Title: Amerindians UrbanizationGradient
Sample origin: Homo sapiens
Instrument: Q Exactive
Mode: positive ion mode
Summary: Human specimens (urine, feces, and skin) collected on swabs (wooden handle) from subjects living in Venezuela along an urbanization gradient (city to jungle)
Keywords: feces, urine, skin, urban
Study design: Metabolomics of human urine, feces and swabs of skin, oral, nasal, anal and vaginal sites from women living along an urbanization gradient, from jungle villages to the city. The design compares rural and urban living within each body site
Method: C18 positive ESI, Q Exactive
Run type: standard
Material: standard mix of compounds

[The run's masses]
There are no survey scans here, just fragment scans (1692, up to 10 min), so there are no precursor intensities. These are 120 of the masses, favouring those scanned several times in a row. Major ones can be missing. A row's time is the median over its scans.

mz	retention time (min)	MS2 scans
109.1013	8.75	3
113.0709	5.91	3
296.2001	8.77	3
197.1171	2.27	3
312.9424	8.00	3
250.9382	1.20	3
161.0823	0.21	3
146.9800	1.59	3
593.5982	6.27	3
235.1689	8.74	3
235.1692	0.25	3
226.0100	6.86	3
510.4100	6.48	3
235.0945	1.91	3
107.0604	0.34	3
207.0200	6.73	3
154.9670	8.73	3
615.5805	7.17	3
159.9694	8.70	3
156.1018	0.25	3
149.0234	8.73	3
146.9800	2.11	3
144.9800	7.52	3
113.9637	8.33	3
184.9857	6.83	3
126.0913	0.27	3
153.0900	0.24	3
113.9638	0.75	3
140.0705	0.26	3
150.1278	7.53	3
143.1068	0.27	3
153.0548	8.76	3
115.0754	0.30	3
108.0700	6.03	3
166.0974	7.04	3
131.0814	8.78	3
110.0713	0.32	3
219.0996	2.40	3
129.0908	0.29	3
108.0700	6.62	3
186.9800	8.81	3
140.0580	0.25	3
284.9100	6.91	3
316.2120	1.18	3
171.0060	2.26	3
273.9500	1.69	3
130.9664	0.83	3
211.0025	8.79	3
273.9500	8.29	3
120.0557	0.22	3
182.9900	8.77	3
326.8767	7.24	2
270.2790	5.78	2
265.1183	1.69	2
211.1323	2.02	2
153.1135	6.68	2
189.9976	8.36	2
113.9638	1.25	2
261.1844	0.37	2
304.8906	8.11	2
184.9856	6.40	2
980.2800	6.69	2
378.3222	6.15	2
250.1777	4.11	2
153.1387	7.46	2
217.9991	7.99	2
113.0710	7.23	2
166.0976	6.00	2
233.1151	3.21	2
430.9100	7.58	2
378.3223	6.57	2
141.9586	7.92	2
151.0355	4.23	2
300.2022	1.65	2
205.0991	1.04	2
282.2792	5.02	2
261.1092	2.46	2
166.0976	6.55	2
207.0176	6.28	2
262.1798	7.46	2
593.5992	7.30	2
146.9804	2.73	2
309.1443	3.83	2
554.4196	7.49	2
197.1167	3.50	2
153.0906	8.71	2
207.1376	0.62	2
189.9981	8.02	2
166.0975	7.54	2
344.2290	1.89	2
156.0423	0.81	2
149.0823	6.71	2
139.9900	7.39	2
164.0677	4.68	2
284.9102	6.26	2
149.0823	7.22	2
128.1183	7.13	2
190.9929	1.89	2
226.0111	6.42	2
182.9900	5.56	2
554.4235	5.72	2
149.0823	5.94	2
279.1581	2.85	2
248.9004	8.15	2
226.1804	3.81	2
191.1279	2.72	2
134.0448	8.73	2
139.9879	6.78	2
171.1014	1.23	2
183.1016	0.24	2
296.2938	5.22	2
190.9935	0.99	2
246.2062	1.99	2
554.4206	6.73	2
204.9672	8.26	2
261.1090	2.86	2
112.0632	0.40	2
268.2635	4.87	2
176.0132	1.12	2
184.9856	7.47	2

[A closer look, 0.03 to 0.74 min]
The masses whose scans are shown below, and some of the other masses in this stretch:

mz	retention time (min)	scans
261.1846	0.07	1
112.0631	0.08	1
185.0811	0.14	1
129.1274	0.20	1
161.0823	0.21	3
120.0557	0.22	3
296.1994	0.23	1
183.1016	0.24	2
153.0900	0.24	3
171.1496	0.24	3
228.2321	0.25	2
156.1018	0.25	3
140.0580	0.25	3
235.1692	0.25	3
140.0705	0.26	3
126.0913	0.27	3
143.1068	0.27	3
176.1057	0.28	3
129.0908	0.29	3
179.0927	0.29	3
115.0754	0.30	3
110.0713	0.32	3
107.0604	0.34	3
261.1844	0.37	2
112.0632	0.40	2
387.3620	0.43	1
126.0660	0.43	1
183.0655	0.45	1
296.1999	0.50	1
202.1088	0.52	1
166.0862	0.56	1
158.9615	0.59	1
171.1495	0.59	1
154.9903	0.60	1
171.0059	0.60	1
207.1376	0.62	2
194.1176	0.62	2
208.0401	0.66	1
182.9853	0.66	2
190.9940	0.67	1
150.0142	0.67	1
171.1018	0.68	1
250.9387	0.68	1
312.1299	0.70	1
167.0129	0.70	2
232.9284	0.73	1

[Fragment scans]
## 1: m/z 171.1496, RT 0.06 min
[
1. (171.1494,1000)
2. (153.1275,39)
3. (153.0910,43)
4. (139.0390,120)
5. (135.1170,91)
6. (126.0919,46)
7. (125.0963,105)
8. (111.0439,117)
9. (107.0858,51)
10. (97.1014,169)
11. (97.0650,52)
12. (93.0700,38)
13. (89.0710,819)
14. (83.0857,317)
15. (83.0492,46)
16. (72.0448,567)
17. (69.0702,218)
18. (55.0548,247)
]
[M+H]+ of C9H18N2O; a weak lead is 3-Cyclohexyl-1,1-dimethylurea, CN(C)C(=O)NC1CCCCC1 or something close to it.
Chance of each structure for C9H18N2O [M+H]+: 3-Cyclohexyl-1,1-dimethylurea, CN(C)C(=O)NC1CCCCC1 (30%); none of these (70%)
Peak formulas, by exact mass: 171.1494 C9H19N2O+ (precursor); 126.0919 C7H12NO+ (loss of C2H7N); 125.0963 C8H13O+ (loss of CH6N2); 107.0858 C8H11+; 97.1014 C7H13+ (loss of C2H6N2O); 97.0650 C6H9O+ (loss of C3H10N2); 93.0700 C7H9+; 89.0710 C3H9N2O+ (loss of C6H10); 83.0857 C6H11+ (loss of C3H8N2O); 83.0492 C5H7O+ (loss of C4H12N2); 72.0448 C3H6NO+ (loss of C6H13N); 69.0702 C5H9+; 55.0548 C4H7+

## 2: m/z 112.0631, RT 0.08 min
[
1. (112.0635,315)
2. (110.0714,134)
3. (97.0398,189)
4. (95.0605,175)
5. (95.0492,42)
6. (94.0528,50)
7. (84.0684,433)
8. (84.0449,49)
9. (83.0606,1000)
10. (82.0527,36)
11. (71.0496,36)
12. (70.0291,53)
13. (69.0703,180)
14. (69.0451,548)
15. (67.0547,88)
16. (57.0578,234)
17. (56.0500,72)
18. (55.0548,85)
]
Neutral losses: CO to 84.0684. Fragments with one fitting formula: 97.0398 C4H5N2O+, 95.0605 C5H7N2+, 83.0606 C4H7N2+, 70.0291 C3H4NO+, 69.0451 C3H5N2+, 67.0547 C5H7+, 56.0500 C3H6N+, 55.0548 C4H7+. No formula scored well. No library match.

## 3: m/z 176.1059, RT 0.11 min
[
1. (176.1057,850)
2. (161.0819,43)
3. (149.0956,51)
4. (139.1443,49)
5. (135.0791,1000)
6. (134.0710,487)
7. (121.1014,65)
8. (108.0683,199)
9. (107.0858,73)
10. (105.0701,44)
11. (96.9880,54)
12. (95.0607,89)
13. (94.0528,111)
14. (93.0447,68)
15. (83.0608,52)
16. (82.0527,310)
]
Fragments with one fitting formula: 134.0710 C7H8N3+, 121.1014 C9H13+, 107.0858 C8H11+. No formula scored well. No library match.

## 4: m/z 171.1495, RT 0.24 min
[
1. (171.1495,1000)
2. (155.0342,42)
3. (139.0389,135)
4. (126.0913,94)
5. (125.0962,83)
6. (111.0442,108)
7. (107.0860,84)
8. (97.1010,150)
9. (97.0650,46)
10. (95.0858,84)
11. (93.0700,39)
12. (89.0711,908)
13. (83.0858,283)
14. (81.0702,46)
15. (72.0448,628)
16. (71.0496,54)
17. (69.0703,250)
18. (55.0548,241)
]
Tentatively 3-Cyclohexyl-1,1-dimethylurea, CN(C)C(=O)NC1CCCCC1 (C9H18N2O, [M+H]+).
Chance of each structure for C9H18N2O [M+H]+: 3-Cyclohexyl-1,1-dimethylurea, CN(C)C(=O)NC1CCCCC1 (59%); none of these (41%)
Peak formulas, by exact mass: 171.1495 C9H19N2O+ (precursor); 126.0913 C7H12NO+ (loss of C2H7N); 125.0962 C8H13O+ (loss of CH6N2); 107.0860 C8H11+; 97.1010 C7H13+ (loss of C2H6N2O); 97.0650 C6H9O+ (loss of C3H10N2); 95.0858 C7H11+ (loss of C2H8N2O); 93.0700 C7H9+; 89.0711 C3H9N2O+ (loss of C6H10); 83.0858 C6H11+ (loss of C3H8N2O); 81.0702 C6H9+ (loss of C3H10N2O); 72.0448 C3H6NO+ (loss of C6H13N); 71.0496 C4H7O+; 69.0703 C5H9+; 55.0548 C4H7+

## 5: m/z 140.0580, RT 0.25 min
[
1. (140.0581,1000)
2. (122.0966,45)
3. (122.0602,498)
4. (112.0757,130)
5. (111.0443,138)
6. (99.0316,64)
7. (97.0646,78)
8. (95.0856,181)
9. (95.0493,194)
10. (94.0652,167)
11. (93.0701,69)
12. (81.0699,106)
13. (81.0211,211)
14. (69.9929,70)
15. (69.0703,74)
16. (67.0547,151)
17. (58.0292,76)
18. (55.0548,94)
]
Fragments with one fitting formula: 111.0443 C6H7O2+, 95.0493 C6H7O+, 94.0652 C6H8N+, 67.0547 C5H7+. No formula scored well. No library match.

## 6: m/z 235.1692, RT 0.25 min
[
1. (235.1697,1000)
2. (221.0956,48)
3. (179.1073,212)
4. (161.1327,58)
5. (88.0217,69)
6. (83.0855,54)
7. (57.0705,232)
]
[M+H]+ of C15H22O2; a weak lead is 3,5-Ditert-butyl-4-hydroxybenzaldehyde, CC(C)(C)c1cc(C=O)cc(C(C)(C)C)c1O or something close to it.
Chance of each structure for C15H22O2 [M+H]+: 3,5-Ditert-butyl-4-hydroxybenzaldehyde, CC(C)(C)c1cc(C=O)cc(C(C)(C)C)c1O (42%); 3,5-Di-tert-butylsalicylaldehyde, CC(C)(C)c1cc(C=O)c(O)c(C(C)(C)C)c1 (6%); none of these (52%)
Peak formulas, by exact mass: 235.1697 C15H23O2+ (precursor); 179.1073 C11H15O2+ (loss of C4H8); 161.1327 C12H17+ (loss of C3H6O2); 83.0855 C6H11+; 57.0705 C4H9+

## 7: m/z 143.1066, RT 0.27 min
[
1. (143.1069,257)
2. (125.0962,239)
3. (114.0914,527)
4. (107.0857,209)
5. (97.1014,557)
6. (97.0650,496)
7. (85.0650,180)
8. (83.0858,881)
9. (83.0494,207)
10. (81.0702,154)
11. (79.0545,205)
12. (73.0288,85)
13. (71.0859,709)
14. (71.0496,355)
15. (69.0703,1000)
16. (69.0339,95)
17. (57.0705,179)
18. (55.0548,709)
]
Ion C8H15O2+, likely [M+H]+ of C8H14O2; structure open.
Chance of each structure for C8H14O2 [M+H]+: CCCC1CCCC(=O)O1 (10%); none of these (90%)
Peak formulas, by exact mass: 143.1069 C8H15O2+ (precursor); 125.0962 C8H13O+ (loss of H2O); 107.0857 C8H11+ (loss of 2 H2O); 97.1014 C7H13+ (loss of CH2O2); 97.0650 C6H9O+ (loss of C2H6O); 85.0650 C5H9O+ (loss of C3H6O); 83.0858 C6H11+ (loss of C2H4O2); 83.0494 C5H7O+ (loss of C3H8O); 81.0702 C6H9+ (loss of C2H6O2); 79.0545 C6H7+; 73.0288 C3H5O2+ (loss of C5H10); 71.0859 C5H11+ (loss of C3H4O2); 71.0496 C4H7O+ (loss of C4H8O); 69.0703 C5H9+ (loss of C3H6O2); 69.0339 C4H5O+ (loss of C4H10O); 57.0705 C4H9+ (loss of C4H6O2); 55.0548 C4H7+ (loss of C4H8O2)

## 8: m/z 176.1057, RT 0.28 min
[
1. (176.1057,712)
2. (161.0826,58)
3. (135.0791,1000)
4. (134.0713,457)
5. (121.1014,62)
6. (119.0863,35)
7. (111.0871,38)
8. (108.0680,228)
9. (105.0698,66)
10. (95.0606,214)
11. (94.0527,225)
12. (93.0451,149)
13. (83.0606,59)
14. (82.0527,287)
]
Fragments with one fitting formula: 161.0826 C8H9N4+, 134.0713 C7H8N3+, 121.1014 C9H13+, 105.0698 C8H9+. No formula scored well. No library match.

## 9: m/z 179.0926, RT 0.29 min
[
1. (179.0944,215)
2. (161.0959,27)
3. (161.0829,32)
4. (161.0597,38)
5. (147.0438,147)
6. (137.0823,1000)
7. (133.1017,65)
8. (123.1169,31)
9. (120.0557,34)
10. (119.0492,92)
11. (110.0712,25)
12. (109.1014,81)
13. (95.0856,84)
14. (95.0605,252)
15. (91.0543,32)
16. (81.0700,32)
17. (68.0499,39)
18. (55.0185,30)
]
Ion C8H11N4O+, likely [M+H]+ of C8H10N4O; structure open. A better scan would help confirm this.
Peak formulas, by exact mass: 179.0944 C8H11N4O+ (precursor); 147.0438 C7H5N3O+•; 137.0823 C6H9N4+ (loss of C2H2O); 95.0605 C5H7N2+ (loss of C3H4N2O)

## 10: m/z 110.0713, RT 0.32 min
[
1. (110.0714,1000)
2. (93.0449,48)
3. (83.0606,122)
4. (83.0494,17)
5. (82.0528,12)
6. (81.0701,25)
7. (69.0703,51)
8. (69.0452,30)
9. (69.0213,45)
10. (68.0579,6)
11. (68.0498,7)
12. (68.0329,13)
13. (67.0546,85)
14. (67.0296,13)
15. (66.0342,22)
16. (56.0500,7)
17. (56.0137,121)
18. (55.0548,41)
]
Ion C5H8N3+, likely [M+H]+ of C5H7N3; structure open.

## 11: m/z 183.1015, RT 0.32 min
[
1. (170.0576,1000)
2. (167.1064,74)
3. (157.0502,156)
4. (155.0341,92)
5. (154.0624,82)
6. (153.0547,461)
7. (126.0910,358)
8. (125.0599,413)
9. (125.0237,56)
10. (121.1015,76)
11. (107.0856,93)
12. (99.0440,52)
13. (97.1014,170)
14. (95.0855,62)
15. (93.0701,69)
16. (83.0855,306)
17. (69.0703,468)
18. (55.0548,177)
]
Ion formula probably C10H15O3+.
Peak formulas, by exact mass: 153.0547 C8H9O3+ (loss of C2H6); 125.0599 C7H9O2+ (loss of C3H6O); 125.0237 C6H5O3+ (loss of C4H10); 121.1015 C9H13+ (loss of CH2O3); 107.0856 C8H11+ (loss of C2H4O3); 99.0440 C5H7O2+ (loss of C5H8O); 97.1014 C7H13+ (loss of C3H2O3); 95.0855 C7H11+ (loss of C3H4O3); 93.0701 C7H9+ (loss of C3H6O3); 83.0855 C6H11+; 69.0703 C5H9+; 55.0548 C4H7+

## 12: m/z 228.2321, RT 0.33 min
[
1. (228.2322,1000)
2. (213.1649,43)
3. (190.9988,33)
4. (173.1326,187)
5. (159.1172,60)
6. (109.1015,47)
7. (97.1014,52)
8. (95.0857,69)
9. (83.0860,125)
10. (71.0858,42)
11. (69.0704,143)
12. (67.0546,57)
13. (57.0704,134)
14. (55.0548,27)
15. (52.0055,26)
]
Ion formula C14H30NO+; adduct and structure open.
Peak formulas, by exact mass: 228.2322 C14H30NO+ (precursor); 109.1015 C8H13+; 97.1014 C7H13+; 95.0857 C7H11+; 83.0860 C6H11+; 71.0858 C5H11+; 69.0704 C5H9+; 67.0546 C5H7+; 57.0704 C4H9+; 55.0548 C4H7+

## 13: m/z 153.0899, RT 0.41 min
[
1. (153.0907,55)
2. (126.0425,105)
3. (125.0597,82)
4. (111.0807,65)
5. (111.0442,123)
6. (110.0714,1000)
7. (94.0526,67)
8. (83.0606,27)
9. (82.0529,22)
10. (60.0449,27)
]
Ion C9H13O2+, likely [M+H]+ of C9H12O2; structure open.

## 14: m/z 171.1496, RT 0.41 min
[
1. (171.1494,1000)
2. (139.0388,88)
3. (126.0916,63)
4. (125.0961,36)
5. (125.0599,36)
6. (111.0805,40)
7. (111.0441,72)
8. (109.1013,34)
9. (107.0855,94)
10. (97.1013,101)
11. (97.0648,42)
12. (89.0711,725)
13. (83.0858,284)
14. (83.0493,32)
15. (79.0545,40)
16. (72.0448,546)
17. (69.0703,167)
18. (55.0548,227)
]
Ion C9H19N2O+, likely [M+H]+ of C9H18N2O; structure open.
Chance of each structure for C9H18N2O [M+H]+: 3-Cyclohexyl-1,1-dimethylurea, CN(C)C(=O)NC1CCCCC1 (30%); none of these (70%)
Peak formulas, by exact mass: 171.1494 C9H19N2O+ (precursor); 126.0916 C7H12NO+ (loss of C2H7N); 125.0961 C8H13O+ (loss of CH6N2); 111.0805 C7H11O+ (loss of C2H8N2); 109.1013 C8H13+ (loss of CH6N2O); 107.0855 C8H11+; 97.1013 C7H13+ (loss of C2H6N2O); 97.0648 C6H9O+ (loss of C3H10N2); 89.0711 C3H9N2O+ (loss of C6H10); 83.0858 C6H11+ (loss of C3H8N2O); 83.0493 C5H7O+ (loss of C4H12N2); 79.0545 C6H7+; 72.0448 C3H6NO+ (loss of C6H13N); 69.0703 C5H9+; 55.0548 C4H7+

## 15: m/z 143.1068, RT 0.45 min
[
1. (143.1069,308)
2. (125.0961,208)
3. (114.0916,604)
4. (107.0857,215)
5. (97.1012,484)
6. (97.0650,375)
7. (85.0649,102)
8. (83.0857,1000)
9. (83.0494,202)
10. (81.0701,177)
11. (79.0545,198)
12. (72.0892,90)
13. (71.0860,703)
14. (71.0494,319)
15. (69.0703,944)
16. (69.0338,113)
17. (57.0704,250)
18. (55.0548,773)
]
Ion C8H15O2+, likely [M+H]+ of C8H14O2; structure open.
Chance of each structure for C8H14O2 [M+H]+: CCCC1CCCC(=O)O1 (10%); none of these (90%)
Peak formulas, by exact mass: 143.1069 C8H15O2+ (precursor); 125.0961 C8H13O+ (loss of H2O); 107.0857 C8H11+ (loss of 2 H2O); 97.1012 C7H13+ (loss of CH2O2); 97.0650 C6H9O+ (loss of C2H6O); 85.0649 C5H9O+ (loss of C3H6O); 83.0857 C6H11+ (loss of C2H4O2); 83.0494 C5H7O+ (loss of C3H8O); 81.0701 C6H9+ (loss of C2H6O2); 79.0545 C6H7+; 71.0860 C5H11+ (loss of C3H4O2); 71.0494 C4H7O+ (loss of C4H8O); 69.0703 C5H9+ (loss of C3H6O2); 69.0338 C4H5O+ (loss of C4H10O); 57.0704 C4H9+ (loss of C4H6O2); 55.0548 C4H7+ (loss of C4H8O2)

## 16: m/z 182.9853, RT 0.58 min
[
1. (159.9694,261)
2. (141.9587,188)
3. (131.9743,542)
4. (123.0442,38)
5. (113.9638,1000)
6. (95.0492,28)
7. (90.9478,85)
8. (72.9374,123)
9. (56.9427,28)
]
Reads as inorganic or metal-containing ion.

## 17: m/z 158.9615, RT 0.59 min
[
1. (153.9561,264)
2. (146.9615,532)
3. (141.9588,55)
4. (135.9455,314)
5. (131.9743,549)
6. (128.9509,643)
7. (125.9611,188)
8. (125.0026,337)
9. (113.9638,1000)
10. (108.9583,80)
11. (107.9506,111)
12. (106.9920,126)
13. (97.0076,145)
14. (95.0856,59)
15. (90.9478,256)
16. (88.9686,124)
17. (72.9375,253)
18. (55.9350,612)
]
Reads as salt cluster ion.

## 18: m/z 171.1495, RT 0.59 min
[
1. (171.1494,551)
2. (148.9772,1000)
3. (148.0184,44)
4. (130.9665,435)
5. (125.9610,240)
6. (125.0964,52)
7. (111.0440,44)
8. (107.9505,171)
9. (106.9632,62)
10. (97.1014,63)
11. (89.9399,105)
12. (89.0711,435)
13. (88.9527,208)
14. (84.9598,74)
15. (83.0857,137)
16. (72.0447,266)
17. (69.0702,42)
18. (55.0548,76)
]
Ion formula probably C9H19N2O+. Some main peaks are unassigned, so the spectrum may be mixed.

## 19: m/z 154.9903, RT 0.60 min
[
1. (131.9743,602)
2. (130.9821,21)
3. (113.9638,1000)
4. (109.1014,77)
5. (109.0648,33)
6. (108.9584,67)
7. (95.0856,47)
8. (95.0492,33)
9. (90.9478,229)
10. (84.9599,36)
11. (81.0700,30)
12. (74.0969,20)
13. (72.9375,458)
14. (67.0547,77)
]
Reads as inorganic or metal-containing ion.

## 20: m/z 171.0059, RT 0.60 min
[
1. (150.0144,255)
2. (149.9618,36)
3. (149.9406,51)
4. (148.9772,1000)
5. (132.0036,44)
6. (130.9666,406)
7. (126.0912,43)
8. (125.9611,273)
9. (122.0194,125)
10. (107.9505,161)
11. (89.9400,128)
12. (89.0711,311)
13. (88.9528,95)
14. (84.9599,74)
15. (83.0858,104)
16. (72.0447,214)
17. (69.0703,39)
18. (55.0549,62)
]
Reads as inorganic or metal-containing ion.

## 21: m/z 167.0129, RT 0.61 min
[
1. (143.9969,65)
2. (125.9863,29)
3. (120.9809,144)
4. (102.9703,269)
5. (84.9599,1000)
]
Reads as inorganic or metal-containing ion.

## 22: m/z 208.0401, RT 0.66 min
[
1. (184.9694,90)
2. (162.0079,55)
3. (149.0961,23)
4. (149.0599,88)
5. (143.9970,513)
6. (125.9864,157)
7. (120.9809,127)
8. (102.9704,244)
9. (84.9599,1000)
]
Likely calcium adduct ion: CaC7H10N3O2+.

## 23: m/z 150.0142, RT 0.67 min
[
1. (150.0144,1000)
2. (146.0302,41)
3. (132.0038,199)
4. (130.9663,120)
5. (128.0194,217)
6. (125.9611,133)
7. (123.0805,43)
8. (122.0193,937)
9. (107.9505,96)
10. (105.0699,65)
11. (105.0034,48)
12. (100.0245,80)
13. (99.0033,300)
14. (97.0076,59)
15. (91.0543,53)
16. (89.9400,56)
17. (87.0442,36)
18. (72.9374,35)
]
Neutral losses: H2O to 132.0038, CO to 122.0193. No formula scored well. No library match.

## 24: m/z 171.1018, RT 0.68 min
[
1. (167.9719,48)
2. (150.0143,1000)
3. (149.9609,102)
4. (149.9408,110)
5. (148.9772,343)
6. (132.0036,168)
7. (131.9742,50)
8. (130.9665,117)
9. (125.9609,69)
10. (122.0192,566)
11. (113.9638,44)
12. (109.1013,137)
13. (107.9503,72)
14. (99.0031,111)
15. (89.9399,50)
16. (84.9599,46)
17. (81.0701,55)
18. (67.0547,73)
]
Ion formula C9H15O3+; adduct and structure open. A better scan would help confirm this. Some main peaks are unassigned, so the spectrum may be mixed.

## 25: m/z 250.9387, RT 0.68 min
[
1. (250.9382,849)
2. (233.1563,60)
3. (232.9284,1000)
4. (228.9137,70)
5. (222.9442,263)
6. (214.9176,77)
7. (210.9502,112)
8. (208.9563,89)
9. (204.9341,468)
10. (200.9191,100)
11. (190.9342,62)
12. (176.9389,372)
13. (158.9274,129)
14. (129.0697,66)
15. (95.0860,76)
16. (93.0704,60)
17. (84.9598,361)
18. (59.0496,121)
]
Reads as inorganic or metal-containing ion.

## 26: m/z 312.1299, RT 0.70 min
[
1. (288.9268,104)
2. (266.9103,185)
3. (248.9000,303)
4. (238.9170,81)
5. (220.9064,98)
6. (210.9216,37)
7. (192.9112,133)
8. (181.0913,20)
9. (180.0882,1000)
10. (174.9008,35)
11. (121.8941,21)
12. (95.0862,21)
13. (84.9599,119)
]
Ion formula probably C12H18N5O5+. Another ion of the same compound would help confirm this.
Peak formulas, by exact mass: 180.0882 C7H10N5O+

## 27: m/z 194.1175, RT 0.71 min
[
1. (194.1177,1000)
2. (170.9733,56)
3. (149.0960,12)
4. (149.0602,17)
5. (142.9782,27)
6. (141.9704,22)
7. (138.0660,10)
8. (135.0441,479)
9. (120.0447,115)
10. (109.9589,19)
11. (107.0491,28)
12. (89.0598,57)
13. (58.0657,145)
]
Tentatively (4-carboxyphenyl)methyl-trimethylazanium, C[N+](C)(C)Cc1ccc(C(=O)O)cc1 (C11H16NO2, [M]+).
Chance of each structure for C11H16NO2 [M]+: (4-carboxyphenyl)methyl-trimethylazanium, C[N+](C)(C)Cc1ccc(C(=O)O)cc1 (53%); (3-carboxyphenyl)methyl-trimethylazanium, C[N+](C)(C)Cc1cccc(C(=O)O)c1 (6%); none of these (41%)
Peak formulas, by exact mass: 194.1177 C11H16NO2+ (precursor); 135.0441 C8H7O2+ (loss of C3H9N); 120.0447 C7H6NO+ (loss of C4H10O); 107.0491 C7H7O+ (loss of C4H9NO); 58.0657 C3H8N+

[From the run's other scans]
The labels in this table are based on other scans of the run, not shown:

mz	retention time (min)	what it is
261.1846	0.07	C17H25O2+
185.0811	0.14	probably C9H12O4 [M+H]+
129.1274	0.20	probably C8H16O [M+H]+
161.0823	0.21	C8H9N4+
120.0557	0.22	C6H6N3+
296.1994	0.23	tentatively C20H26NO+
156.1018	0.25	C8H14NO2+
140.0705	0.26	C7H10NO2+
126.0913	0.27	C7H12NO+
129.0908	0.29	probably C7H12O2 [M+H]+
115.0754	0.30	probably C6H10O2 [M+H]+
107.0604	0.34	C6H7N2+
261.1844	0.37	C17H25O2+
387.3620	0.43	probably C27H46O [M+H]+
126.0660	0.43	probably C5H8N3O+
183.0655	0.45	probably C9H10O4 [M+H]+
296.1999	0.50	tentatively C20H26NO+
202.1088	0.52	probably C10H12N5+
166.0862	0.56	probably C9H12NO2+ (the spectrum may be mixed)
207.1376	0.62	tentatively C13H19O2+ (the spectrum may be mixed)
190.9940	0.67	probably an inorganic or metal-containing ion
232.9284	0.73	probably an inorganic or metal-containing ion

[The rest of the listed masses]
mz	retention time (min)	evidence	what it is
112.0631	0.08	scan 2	no label
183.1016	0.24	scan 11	tentatively C10H15O3+
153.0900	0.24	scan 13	probably C9H12O2 [M+H]+
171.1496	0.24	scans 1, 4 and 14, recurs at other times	tentatively 3-Cyclohexyl-1,1-dimethylurea or an isomer, C9H18N2O [M+H]+ (perhaps background, or a peak's tail)
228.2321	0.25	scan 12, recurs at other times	C14H30NO+ (perhaps background, or a peak's tail)
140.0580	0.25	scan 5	no label
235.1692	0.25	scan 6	tentatively 3,5-Ditert-butyl-4-hydroxybenzaldehyde or an isomer, C15H22O2 [M+H]+, usually a lab contaminant
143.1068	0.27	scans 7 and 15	probably C8H14O2 [M+H]+
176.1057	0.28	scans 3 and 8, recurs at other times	no label (perhaps background, or a peak's tail)
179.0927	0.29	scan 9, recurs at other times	probably C8H10N4O [M+H]+ (perhaps background, or a peak's tail)
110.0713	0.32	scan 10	probably C5H7N3 [M+H]+
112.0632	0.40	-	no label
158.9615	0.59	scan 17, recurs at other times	probably a salt cluster ion (perhaps background, or a peak's tail)
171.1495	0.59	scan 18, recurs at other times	tentatively C9H19N2O+ (the spectrum may be mixed) (perhaps background, or a peak's tail)
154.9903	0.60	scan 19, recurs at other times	probably an inorganic or metal-containing ion (perhaps background, or a peak's tail)
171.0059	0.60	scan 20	probably an inorganic or metal-containing ion
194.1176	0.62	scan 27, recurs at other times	tentatively (4-carboxyphenyl)methyl-trimethylazanium, C11H16NO2 [M]+, usually a lab contaminant (perhaps background, or a peak's tail)
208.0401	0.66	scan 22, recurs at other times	probably a calcium adduct ion (perhaps background, or a peak's tail)
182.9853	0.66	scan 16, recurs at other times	probably an inorganic or metal-containing ion (perhaps background, or a peak's tail)
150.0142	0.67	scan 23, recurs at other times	no label (perhaps background, or a peak's tail)
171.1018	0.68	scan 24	probably C9H15O3+ (the spectrum may be mixed)
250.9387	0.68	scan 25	probably an inorganic or metal-containing ion
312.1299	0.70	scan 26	tentatively C12H18N5O5+
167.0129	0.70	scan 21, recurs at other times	probably an inorganic or metal-containing ion (perhaps background, or a peak's tail)